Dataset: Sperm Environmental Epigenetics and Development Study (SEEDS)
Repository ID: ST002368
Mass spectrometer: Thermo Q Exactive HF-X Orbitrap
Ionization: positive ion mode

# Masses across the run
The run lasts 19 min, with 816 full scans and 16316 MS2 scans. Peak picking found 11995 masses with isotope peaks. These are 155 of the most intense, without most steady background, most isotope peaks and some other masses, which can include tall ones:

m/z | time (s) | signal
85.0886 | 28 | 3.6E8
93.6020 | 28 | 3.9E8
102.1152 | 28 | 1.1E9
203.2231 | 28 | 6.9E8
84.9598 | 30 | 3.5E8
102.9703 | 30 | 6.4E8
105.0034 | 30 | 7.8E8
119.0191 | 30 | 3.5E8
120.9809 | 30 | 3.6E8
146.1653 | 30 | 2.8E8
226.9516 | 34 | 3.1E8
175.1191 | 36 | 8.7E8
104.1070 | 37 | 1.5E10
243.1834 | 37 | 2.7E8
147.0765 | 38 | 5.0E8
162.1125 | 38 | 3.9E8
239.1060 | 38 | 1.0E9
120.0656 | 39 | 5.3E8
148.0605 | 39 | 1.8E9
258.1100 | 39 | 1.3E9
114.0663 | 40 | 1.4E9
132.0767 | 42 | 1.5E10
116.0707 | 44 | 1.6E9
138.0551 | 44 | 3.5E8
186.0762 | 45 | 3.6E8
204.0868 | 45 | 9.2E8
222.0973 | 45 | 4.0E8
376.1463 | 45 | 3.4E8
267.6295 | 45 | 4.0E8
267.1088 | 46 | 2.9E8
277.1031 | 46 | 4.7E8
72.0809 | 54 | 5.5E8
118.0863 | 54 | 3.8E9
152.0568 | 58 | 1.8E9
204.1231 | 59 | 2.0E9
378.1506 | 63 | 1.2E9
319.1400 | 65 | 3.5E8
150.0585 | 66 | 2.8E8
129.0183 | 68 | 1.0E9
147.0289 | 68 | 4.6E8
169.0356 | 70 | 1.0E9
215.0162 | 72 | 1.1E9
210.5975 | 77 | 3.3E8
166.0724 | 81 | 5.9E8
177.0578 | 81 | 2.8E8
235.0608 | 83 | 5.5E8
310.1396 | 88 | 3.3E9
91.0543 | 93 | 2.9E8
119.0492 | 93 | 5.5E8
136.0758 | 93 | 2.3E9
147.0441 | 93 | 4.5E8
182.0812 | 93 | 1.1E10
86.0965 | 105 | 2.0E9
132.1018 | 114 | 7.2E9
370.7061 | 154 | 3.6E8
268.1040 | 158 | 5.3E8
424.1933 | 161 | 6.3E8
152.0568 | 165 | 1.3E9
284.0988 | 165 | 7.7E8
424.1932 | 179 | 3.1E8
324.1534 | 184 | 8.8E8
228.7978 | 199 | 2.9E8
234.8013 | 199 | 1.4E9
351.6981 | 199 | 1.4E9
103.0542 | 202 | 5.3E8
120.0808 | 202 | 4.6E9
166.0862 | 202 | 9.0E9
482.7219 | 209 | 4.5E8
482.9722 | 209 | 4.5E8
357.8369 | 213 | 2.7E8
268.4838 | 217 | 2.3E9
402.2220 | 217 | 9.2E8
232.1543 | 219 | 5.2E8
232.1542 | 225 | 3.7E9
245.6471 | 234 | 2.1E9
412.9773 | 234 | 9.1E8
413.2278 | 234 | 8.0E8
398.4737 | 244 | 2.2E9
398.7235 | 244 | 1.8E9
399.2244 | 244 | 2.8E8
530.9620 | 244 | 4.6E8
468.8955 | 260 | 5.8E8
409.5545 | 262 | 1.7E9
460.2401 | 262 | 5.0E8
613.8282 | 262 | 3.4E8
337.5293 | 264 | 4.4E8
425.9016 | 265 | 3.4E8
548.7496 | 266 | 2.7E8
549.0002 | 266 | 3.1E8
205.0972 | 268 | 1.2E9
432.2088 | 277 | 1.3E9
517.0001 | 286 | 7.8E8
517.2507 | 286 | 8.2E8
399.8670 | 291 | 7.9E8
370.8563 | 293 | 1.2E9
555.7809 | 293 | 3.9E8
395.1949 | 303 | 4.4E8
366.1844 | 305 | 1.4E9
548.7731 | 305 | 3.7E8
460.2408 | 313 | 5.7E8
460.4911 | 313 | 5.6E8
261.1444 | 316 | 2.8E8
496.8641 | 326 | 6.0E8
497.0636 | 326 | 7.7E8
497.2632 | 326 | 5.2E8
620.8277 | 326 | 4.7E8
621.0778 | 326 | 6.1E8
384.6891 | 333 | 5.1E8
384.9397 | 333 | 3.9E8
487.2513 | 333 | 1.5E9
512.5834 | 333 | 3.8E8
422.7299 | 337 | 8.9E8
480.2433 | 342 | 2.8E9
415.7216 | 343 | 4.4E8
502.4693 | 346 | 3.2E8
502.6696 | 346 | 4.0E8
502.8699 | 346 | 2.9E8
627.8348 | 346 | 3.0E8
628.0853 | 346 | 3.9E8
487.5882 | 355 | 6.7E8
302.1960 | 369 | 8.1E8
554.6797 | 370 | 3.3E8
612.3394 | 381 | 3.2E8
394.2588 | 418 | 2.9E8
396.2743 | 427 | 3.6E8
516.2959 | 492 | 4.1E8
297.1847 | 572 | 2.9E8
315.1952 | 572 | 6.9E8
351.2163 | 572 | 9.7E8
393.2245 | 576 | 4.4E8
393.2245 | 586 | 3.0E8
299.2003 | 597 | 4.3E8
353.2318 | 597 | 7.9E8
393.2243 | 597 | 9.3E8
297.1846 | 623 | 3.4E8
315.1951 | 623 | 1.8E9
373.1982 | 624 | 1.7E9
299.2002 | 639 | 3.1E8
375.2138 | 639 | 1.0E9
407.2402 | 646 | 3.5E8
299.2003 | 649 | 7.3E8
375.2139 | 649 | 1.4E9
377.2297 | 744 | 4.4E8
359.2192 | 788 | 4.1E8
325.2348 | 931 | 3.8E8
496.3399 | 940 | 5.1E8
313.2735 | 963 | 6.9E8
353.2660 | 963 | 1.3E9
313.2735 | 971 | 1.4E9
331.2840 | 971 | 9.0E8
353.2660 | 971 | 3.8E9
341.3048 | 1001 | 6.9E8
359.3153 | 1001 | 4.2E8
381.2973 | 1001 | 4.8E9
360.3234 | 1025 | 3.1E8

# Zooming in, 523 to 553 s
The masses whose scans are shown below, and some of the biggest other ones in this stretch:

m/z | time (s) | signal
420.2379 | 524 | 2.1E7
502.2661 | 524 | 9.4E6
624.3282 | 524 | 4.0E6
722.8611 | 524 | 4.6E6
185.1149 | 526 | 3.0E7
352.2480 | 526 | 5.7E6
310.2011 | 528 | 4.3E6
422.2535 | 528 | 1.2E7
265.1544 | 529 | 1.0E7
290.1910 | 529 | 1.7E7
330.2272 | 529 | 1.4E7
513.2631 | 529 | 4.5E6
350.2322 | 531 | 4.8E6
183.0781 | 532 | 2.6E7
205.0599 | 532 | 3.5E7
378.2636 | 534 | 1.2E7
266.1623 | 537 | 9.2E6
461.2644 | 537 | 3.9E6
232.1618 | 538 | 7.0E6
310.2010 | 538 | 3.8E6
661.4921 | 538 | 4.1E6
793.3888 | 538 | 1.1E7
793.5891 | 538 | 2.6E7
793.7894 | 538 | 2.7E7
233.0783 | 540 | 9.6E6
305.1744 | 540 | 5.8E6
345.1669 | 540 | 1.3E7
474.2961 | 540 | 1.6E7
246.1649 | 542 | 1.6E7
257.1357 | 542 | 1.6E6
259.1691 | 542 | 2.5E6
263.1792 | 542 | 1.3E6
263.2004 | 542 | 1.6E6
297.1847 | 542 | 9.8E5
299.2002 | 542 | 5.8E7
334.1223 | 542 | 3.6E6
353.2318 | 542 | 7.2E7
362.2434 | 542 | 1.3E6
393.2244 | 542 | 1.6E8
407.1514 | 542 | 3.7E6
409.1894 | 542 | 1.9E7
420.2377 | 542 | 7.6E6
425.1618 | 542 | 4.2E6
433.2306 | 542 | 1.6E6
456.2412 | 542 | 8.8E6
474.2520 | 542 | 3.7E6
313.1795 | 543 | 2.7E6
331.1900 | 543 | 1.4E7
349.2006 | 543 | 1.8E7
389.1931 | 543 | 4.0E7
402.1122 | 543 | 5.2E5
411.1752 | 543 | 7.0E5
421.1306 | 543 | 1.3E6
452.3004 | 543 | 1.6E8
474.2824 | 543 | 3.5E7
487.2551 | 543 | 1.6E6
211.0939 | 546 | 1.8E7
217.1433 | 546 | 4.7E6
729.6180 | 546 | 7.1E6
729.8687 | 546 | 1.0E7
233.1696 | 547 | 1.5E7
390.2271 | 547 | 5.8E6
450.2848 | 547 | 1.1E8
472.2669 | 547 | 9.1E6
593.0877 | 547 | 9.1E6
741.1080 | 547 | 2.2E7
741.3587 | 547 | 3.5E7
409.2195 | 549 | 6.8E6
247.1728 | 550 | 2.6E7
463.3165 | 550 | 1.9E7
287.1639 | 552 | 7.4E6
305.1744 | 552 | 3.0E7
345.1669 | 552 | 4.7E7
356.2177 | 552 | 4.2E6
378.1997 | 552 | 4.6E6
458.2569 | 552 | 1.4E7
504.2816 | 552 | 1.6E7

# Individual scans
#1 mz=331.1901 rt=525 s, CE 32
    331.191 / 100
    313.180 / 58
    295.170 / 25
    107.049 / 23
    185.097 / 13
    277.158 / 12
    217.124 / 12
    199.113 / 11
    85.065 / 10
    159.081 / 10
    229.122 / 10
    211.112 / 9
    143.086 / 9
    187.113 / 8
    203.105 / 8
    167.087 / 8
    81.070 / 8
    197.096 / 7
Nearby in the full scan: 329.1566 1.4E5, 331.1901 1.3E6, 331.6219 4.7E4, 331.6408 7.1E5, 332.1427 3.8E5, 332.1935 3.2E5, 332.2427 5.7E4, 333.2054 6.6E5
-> Composition C20H27O4+; not identified further.
Annotated peaks:
81.070 C6H9+
85.065 C5H9O+
107.049 C7H7O+
143.086 C11H11+
159.081 C11H11O+
185.097 C13H13O+
197.096 C14H13O+
211.112 C15H15O+
229.122 C15H17O2+
295.170 C20H23O2+
313.180 C20H25O3+
331.191 C20H27O4+ precursor

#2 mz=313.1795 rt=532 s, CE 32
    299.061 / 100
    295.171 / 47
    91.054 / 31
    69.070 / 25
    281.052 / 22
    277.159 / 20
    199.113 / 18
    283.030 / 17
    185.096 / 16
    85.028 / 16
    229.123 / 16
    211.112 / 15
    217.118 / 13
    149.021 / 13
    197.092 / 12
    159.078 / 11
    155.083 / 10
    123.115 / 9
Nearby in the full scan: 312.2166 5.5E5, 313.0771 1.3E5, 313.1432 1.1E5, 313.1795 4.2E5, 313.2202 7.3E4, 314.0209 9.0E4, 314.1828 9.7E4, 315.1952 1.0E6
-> Mass differences fit 2 H2O to 277.159. Fragments with one fitting formula: 91.054 C7H7+, 85.028 C4H5O2+, 69.070 C5H9+. Possible markers: 91.054 (benzyl or tropylium). No confident formula. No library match.

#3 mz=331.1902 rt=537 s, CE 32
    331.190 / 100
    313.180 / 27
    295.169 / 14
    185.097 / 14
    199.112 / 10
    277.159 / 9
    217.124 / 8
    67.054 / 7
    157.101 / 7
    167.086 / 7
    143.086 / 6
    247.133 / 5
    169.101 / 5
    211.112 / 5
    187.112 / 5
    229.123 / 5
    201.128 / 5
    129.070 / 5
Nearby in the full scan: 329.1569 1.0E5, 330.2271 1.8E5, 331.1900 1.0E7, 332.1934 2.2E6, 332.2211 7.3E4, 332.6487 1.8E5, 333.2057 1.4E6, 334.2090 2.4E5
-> Composition C20H27O4+; not identified further.
Annotated peaks:
67.054 C5H7+
129.070 C10H9+
143.086 C11H11+
157.101 C12H13+
167.086 C13H11+
169.101 C13H13+
185.097 C13H13O+
187.112 C13H15O+
199.112 C14H15O+
201.128 C14H17O+
211.112 C15H15O+
229.123 C15H17O2+
247.133 C15H19O3+
277.159 C20H21O+
295.169 C20H23O2+
313.180 C20H25O3+
331.190 C20H27O4+ precursor

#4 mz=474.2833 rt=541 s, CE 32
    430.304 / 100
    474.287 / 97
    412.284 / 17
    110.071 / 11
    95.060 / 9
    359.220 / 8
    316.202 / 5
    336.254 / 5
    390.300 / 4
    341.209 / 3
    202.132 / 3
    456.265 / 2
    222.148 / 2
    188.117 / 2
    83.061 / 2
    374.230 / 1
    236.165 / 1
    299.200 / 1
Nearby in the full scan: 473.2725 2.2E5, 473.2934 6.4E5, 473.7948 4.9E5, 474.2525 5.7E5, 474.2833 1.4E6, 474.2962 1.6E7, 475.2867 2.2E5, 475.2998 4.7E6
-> Fragments with one fitting formula: 110.071 C5H8N3+, 95.060 C5H7N2+. No confident formula. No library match. The spectrum may be mixed.

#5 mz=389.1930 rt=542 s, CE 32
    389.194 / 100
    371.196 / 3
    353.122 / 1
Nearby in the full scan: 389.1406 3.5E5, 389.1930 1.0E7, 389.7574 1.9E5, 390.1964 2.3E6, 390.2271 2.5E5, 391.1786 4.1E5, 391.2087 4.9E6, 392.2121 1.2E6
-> Composition C20H30NaO6+; not identified further. A better scan would help confirm this.

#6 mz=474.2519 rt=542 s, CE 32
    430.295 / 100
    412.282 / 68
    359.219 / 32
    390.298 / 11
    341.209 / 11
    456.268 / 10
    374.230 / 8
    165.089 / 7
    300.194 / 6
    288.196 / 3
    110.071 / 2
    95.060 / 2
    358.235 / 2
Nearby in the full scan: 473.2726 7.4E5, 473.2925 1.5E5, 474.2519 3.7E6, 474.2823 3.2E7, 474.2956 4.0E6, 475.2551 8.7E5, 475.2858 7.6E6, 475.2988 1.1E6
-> Composition C23H40NO7S+; not identified further. A better scan would help confirm this. The spectrum may be mixed.

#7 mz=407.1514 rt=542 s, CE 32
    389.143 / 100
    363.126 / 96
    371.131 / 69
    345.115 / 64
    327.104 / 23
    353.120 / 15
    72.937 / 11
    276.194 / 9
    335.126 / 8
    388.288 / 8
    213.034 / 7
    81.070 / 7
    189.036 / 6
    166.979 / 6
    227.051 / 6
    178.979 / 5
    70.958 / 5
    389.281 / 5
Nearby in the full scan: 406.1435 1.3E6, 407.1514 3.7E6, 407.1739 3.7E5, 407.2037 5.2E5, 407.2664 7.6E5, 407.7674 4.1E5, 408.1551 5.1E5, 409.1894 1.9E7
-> Mass differences fit 2 H2O to 371.131, 3 H2O to 353.120. Fragments with one fitting formula: 81.070 C6H9+. Ranked ion formulas (unconfirmed): C19H21F2N4O4+, score 0.28. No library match.

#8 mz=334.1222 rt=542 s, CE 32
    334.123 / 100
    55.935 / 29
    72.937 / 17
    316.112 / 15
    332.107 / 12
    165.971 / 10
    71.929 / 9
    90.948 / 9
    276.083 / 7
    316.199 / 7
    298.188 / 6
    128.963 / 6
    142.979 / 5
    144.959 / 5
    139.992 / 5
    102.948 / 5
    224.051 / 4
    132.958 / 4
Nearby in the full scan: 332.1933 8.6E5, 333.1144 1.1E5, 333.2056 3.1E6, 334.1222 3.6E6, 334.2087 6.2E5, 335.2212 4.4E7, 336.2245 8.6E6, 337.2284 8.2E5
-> Probably not a sample metabolite as such: iron adduct ion, FeC17H26O3+.

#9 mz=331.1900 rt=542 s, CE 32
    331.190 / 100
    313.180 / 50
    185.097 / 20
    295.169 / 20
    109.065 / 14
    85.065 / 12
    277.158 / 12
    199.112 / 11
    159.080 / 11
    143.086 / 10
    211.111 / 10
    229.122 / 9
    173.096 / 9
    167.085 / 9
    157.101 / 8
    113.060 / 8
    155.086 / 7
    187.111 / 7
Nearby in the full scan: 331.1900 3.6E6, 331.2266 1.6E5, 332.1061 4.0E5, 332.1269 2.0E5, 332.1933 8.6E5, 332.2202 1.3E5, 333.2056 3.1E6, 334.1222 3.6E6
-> Composition C20H27O4+; not identified further.
Annotated peaks:
85.065 C5H9O+
109.065 C7H9O+
113.060 C6H9O2+
143.086 C11H11+
155.086 C12H11+
157.101 C12H13+
159.080 C11H11O+
167.085 C13H11+
173.096 C12H13O+
185.097 C13H13O+
187.111 C13H15O+
199.112 C14H15O+
211.111 C15H15O+
229.122 C15H17O2+
277.158 C20H21O+
295.169 C20H23O2+
313.180 C20H25O3+
331.190 C20H27O4+ precursor

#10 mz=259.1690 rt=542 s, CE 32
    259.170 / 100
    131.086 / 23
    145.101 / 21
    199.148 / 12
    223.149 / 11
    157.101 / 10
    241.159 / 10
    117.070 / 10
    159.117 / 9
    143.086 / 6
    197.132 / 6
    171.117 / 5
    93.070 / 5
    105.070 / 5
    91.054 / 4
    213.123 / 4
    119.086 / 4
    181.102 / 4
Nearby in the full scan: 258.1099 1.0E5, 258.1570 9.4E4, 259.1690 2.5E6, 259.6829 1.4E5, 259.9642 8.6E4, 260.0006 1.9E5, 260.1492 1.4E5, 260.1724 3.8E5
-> Composition C17H23O2+; not identified further.
Annotated peaks:
91.054 C7H7+
93.070 C7H9+
105.070 C8H9+
117.070 C9H9+
119.086 C9H11+
131.086 C10H11+
143.086 C11H11+
145.101 C11H13+
157.101 C12H13+
159.117 C12H15+
171.117 C13H15+
181.102 C14H13+
197.132 C15H17+
199.148 C15H19+
223.149 C17H19+
241.159 C17H21O+
259.170 C17H23O2+ precursor

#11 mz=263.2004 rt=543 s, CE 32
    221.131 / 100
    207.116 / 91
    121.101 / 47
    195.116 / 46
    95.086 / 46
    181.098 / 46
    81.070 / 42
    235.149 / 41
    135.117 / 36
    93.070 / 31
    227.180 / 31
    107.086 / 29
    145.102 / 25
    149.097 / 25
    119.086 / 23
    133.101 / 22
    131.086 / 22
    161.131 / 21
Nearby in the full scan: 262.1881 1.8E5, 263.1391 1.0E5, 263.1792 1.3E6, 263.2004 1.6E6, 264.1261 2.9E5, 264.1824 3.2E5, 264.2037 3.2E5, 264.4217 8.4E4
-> Mass differences fit 2 H2O to 227.180. Fragments with one fitting formula: 149.097 C10H13O+, 135.117 C10H15+, 133.101 C10H13+, 121.101 C9H13+, 119.086 C9H11+, 107.086 C8H11+, 95.086 C7H11+, 93.070 C7H9+, 81.070 C6H9+. No confident formula. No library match.

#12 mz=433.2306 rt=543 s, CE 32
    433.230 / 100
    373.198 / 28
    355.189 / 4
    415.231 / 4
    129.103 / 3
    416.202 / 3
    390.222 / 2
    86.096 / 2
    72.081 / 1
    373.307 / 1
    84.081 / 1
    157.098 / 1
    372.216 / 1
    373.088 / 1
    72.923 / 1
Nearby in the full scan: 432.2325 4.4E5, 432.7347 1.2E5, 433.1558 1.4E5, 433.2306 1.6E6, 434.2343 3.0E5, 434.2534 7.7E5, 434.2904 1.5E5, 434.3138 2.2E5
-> Fragments with one fitting formula: 86.096 C5H12N+, 72.081 C4H10N+. Ranked ion formulas (unconfirmed): C21H34N2NaO6+, score 0.26; C18H33N4O8+, score 0.15. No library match.

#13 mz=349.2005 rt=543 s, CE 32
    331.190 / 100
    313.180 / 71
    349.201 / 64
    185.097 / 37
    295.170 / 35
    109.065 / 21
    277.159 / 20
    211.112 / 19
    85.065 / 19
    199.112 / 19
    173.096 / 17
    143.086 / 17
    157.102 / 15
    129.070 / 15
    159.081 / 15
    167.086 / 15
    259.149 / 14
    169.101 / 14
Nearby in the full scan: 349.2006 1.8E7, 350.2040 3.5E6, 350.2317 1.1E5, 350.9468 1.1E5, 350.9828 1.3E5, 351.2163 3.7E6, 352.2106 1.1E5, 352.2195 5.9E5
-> Composition C20H29O5+; not identified further.
Annotated peaks:
85.065 C5H9O+
109.065 C7H9O+
129.070 C10H9+
143.086 C11H11+
157.102 C12H13+
159.081 C11H11O+
167.086 C13H11+
169.101 C13H13+
173.096 C12H13O+
185.097 C13H13O+
199.112 C14H15O+
259.149 C20H19+
277.159 C20H21O+
295.170 C20H23O2+
313.180 C20H25O3+
331.190 C20H27O4+
349.201 C20H29O5+ precursor

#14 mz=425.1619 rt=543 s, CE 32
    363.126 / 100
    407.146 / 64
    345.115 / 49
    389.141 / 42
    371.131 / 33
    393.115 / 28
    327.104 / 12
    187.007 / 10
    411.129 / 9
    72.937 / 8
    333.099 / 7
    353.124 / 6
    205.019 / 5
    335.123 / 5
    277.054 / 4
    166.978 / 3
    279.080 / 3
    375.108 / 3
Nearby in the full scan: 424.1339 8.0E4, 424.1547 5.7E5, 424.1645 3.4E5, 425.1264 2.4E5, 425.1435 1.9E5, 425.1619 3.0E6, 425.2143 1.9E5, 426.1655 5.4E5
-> Mass differences fit 2 H2O to 389.141, 3 H2O to 371.131. No confident formula. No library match.

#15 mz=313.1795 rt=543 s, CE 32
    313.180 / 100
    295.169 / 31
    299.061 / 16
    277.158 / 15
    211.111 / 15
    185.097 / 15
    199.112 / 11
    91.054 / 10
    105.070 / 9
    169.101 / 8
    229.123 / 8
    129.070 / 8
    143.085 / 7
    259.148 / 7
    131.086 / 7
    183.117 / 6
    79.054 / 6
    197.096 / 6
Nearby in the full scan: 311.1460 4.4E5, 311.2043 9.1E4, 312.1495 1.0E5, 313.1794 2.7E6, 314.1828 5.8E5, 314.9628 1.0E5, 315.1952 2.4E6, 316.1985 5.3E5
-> Elutes with scan 3, which has this ion among its fragments, so it may be a piece formed before the scan. Going by this scan only: Mass differences fit H2O to 295.169, 2 H2O to 277.158, 3 H2O to 259.148. Fragments with one fitting formula: 143.085 C11H11+, 131.086 C10H11+, 129.070 C10H9+, 105.070 C8H9+, 91.054 C7H7+, 79.054 C6H7+. Possible markers: 91.054 (benzyl or tropylium). No confident formula. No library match.

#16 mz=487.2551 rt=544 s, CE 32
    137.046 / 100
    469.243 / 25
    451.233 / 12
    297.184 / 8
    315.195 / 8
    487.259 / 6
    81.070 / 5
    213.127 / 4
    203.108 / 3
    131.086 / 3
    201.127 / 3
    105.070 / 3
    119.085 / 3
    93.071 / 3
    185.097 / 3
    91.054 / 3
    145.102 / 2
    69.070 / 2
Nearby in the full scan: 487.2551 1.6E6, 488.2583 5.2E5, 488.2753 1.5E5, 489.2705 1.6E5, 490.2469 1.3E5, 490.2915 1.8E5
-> C25H35N4O6+; most likely C25H34N4O6 as [M+H]+. No structure assigned.
Annotated peaks:
81.070 C6H9+
137.046 C5H5N4O+
213.127 C15H17O+
315.195 C20H27O3+
451.233 C25H31N4O4+
469.243 C25H33N4O5+
487.259 C25H35N4O6+ precursor

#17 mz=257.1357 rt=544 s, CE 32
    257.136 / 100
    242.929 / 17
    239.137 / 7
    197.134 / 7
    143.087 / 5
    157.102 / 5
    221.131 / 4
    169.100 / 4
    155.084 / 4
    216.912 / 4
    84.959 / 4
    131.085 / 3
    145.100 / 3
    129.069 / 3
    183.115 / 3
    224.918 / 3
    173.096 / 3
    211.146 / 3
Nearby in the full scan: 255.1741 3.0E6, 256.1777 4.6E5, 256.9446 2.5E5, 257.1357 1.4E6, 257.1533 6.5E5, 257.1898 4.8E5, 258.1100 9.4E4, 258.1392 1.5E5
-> Reads as inorganic or metal-containing ion. A better scan would help confirm this. The spectrum may be mixed.

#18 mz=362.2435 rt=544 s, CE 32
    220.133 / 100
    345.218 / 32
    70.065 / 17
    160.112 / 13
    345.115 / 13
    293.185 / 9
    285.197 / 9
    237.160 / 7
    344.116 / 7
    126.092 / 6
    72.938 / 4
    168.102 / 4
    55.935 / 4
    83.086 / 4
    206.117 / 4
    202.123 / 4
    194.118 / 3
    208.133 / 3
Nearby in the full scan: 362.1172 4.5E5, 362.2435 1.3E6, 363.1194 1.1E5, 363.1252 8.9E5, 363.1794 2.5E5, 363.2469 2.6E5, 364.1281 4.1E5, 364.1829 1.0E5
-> Formula only (level 4): C20H31N3O3, [M+H]+.
Annotated peaks:
70.065 C4H8N+
126.092 C7H12NO+
160.112 C11H14N+
168.102 C9H14NO2+
220.133 C13H18NO2+
237.160 C13H21N2O2+
285.197 C18H25N2O+
293.185 C16H25N2O3+
345.218 C20H29N2O3+

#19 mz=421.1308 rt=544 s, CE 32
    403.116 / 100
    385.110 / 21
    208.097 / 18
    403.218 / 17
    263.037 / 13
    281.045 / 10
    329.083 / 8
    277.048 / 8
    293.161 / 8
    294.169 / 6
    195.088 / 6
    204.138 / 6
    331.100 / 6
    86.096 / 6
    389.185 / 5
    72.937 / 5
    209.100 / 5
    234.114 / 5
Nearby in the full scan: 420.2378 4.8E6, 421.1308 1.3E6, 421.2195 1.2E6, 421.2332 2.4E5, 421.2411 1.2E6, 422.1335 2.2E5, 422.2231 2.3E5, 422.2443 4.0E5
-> Fragments with one fitting formula: 86.096 C5H12N+. No confident formula. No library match. The spectrum may be mixed.

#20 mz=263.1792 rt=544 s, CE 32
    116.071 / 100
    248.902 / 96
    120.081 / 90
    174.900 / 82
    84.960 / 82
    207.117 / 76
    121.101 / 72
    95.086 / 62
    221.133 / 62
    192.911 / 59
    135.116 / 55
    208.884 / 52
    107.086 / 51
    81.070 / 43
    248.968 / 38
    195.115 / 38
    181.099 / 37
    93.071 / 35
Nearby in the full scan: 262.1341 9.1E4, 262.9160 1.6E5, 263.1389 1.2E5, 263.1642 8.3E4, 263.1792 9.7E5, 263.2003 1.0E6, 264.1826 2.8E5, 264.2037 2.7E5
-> Mass differences fit C3H6 to 221.133, C4H8 to 207.117. Fragments with one fitting formula: 121.101 C9H13+, 116.071 C5H10NO2+, 107.086 C8H11+, 93.071 C7H9+, 81.070 C6H9+. No confident formula. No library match. The spectrum may be mixed.

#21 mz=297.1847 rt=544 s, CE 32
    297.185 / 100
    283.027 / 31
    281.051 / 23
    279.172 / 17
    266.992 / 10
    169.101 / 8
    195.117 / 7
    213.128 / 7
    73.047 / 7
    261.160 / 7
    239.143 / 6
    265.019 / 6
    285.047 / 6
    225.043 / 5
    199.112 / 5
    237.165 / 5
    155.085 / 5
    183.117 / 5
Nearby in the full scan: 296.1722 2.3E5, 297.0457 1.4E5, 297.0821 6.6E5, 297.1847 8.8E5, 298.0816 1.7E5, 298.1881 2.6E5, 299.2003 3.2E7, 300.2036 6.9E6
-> Best ion formula, uncertain: C20H25O2+.

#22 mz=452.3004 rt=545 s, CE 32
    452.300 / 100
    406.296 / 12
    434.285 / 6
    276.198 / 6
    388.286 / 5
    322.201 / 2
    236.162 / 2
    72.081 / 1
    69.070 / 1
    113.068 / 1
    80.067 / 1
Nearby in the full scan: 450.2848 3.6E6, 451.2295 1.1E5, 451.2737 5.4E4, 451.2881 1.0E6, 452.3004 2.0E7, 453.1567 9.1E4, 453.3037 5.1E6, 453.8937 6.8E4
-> Composition C25H42NO6+; not identified further.
Annotated peaks:
69.070 C5H9+
72.081 C4H10N+
322.201 C18H28NO4+
388.286 C24H38NO3+
406.296 C24H40NO4+
452.300 C25H42NO6+ precursor

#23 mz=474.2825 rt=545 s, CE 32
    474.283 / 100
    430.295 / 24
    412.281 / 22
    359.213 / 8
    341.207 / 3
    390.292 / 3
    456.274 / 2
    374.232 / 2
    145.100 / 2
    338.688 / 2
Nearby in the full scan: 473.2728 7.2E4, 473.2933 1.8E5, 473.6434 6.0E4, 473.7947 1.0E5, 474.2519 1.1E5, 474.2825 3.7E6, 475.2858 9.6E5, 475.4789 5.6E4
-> Best ion formula, uncertain: C25H41NNaO6+.

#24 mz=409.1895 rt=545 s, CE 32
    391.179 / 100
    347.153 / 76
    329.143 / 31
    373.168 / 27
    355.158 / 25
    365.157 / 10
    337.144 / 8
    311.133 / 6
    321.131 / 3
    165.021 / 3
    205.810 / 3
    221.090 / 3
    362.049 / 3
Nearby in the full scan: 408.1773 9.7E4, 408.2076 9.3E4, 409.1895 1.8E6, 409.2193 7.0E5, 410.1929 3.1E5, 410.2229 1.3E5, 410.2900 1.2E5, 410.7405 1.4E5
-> Reads as metal adduct ion.

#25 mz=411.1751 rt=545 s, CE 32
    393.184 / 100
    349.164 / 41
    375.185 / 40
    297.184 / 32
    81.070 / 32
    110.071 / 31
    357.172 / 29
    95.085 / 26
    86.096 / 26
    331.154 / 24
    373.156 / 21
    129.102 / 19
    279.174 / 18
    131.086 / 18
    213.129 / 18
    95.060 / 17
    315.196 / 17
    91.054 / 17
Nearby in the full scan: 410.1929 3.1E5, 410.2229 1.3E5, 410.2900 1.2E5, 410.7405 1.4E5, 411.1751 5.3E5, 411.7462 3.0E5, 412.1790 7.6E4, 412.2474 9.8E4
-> Fragments with one fitting formula: 131.086 C10H11+, 110.071 C5H8N3+, 95.085 C7H11+, 95.060 C5H7N2+, 91.054 C7H7+, 86.096 C5H12N+, 81.070 C6H9+. Possible markers: 110.071 (histidine immonium), 91.054 (benzyl or tropylium), 86.096 (leucine or isoleucine immonium). No confident formula. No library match. The spectrum may be mixed.

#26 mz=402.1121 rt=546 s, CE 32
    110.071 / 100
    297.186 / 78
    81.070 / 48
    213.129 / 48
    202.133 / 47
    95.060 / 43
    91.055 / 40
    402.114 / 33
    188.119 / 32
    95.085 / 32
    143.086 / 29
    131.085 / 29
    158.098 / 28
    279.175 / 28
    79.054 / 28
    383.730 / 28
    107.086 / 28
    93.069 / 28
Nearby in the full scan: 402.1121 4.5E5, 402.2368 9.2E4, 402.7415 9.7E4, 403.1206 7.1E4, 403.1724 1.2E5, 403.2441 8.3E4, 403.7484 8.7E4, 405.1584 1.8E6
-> Fragments with one fitting formula: 143.086 C11H11+, 131.085 C10H11+, 110.071 C5H8N3+, 107.086 C8H11+, 95.085 C7H11+, 95.060 C5H7N2+, 93.069 C7H9+, 91.055 C7H7+, 81.070 C6H9+, 79.054 C6H7+. Possible markers: 110.071 (histidine immonium), 91.055 (benzyl or tropylium). No confident formula. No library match.

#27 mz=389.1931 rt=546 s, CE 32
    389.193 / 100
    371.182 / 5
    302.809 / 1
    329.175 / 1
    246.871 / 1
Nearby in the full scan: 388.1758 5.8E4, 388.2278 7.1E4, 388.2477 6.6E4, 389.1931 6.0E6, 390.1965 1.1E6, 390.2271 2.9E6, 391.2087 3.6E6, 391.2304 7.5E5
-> Composition C20H30NaO6+; not identified further.

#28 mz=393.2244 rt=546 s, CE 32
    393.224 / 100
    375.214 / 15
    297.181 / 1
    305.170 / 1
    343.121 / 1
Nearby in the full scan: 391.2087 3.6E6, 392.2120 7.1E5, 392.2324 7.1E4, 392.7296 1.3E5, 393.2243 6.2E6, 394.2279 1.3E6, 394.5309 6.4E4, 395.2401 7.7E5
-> Best ion formula, uncertain: C20H34NaO6+.
Structure candidates for C20H34O6 [M+Na]+, most likely first:
6-keto-PGF1a, CCCCCC(O)C=CC1C(O)CC(O)C1CC(=O)CCCCC(=O)O, p=0.36
not listed, p=0.64
Annotated peaks:
375.214 C20H32NaO5+
393.224 C20H34NaO6+ precursor

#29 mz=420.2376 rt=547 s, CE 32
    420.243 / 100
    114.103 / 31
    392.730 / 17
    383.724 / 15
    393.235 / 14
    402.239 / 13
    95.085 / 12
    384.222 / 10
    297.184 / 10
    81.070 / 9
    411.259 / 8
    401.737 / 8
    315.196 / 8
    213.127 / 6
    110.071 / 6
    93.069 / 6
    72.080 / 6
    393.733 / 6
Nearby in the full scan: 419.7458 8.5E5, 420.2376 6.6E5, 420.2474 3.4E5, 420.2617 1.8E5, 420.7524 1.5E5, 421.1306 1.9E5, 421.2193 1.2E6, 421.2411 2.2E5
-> Fragments with one fitting formula: 114.103 C5H12N3+, 110.071 C5H8N3+, 95.085 C7H11+, 93.069 C7H9+, 81.070 C6H9+, 72.080 C4H10N+. Possible markers: 110.071 (histidine immonium). No confident formula. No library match. The spectrum may be mixed.

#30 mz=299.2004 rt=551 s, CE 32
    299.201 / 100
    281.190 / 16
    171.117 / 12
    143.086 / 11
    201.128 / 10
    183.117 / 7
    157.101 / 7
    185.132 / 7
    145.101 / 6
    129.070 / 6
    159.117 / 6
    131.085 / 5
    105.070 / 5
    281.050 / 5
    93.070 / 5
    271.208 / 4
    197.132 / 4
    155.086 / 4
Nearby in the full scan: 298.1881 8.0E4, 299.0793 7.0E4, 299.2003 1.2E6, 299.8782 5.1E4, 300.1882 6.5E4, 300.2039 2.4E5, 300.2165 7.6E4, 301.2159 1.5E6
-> Composition C20H27O2+; not identified further.
Structure candidates for C20H30O4 [M+H-2H2O]+, most likely first:
Prostaglandin J2, CCCCCC(O)C=CC1C(=O)C=CC1CC=CCCCC(=O)O, p=0.12
not listed, p=0.88
Annotated peaks:
93.070 C7H9+
105.070 C8H9+
129.070 C10H9+
131.085 C10H11+
143.086 C11H11+
145.101 C11H13+
155.086 C12H11+
157.101 C12H13+
159.117 C12H15+
171.117 C13H15+
183.117 C14H15+
185.132 C14H17+
197.132 C15H17+
201.128 C14H17O+
281.190 C20H25O+
299.201 C20H27O2+ precursor

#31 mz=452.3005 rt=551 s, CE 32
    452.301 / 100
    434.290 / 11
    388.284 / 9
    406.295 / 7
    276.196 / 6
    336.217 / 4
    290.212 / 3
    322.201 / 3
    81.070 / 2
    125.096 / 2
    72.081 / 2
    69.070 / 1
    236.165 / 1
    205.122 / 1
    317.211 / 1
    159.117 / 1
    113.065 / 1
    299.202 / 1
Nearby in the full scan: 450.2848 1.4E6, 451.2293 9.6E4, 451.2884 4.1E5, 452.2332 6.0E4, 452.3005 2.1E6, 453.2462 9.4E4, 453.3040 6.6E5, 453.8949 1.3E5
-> Composition C25H42NO6+; not identified further.
Annotated peaks:
69.070 C5H9+
72.081 C4H10N+
81.070 C6H9+
125.096 C8H13O+
159.117 C12H15+
205.122 C13H17O2+
236.165 C14H22NO2+
276.196 C17H26NO2+
290.212 C18H28NO2+
317.211 C20H29O3+
322.201 C18H28NO4+
336.217 C19H30NO4+
388.284 C24H38NO3+
406.295 C24H40NO4+
434.290 C25H40NO5+
452.301 C25H42NO6+ precursor

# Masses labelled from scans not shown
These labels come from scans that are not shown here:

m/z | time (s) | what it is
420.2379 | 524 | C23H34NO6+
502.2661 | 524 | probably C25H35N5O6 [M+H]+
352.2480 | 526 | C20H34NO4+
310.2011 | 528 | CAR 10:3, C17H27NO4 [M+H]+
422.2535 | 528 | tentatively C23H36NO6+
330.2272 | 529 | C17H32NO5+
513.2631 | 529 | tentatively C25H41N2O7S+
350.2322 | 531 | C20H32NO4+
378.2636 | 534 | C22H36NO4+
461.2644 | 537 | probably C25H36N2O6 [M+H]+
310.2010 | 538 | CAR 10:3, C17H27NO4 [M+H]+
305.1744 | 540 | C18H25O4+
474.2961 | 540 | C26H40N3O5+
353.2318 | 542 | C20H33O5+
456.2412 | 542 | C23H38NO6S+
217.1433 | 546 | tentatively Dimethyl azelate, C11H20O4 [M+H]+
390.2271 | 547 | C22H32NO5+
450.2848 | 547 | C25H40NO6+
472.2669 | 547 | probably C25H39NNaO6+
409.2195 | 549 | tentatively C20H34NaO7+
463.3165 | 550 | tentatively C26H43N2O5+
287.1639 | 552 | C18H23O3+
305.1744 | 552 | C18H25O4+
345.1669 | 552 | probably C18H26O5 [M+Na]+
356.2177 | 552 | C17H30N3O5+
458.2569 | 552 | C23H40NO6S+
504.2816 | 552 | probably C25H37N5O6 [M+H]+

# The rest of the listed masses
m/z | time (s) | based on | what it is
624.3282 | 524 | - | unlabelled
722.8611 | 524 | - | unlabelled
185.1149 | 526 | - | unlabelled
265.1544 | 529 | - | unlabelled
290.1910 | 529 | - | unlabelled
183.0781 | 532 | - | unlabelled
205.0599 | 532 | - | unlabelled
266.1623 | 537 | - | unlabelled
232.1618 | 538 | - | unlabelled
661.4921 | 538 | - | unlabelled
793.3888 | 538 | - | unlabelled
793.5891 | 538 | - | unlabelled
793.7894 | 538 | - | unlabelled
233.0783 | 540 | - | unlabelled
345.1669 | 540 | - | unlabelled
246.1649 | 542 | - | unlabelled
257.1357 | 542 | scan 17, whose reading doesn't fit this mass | unlabelled
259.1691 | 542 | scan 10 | C17H23O2+
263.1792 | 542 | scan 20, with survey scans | probably an isotope peak of 261.1846
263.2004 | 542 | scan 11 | unlabelled
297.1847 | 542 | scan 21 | tentatively C20H25O2+
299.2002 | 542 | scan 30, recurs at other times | C20H27O2+ (perhaps background, or a peak's tail)
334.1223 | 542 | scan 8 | probably an iron adduct ion
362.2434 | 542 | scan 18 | probably C20H31N3O3 [M+H]+
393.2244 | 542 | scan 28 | tentatively C20H34NaO6+
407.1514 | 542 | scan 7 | unlabelled
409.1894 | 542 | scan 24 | probably a metal adduct ion
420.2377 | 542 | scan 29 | unlabelled
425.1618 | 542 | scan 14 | unlabelled
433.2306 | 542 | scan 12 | unlabelled
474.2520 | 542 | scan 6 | probably C23H40NO7S+ (the spectrum may be mixed)
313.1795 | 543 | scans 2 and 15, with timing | probably [M+H-2H2O]+ of the molecule that gives 349.2006 (C20H28O5)
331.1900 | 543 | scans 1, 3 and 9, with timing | probably [M+H-H2O]+ of the molecule that gives 349.2006 (C20H28O5)
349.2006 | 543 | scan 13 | C20H29O5+, which with 331.1900 and 313.1795 fits [M+H]+ of C20H28O5
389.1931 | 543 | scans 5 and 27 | probably C20H30NaO6+
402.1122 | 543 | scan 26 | unlabelled
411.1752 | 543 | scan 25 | unlabelled
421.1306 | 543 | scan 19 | unlabelled
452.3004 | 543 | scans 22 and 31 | C25H42NO6+
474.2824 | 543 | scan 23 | tentatively C25H41NNaO6+
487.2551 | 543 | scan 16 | probably C25H34N4O6 [M+H]+
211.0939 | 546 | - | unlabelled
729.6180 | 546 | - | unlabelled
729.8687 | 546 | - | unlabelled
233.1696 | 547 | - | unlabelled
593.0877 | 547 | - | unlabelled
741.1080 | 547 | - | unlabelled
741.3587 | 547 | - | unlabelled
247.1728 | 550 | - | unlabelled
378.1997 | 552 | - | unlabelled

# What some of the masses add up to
- At 543 s, 3 masses probably come from one molecule, C20H28O5: 349.2006 [M+H]+, 331.1900 [M+H-H2O]+ and 313.1795 [M+H-2H2O]+.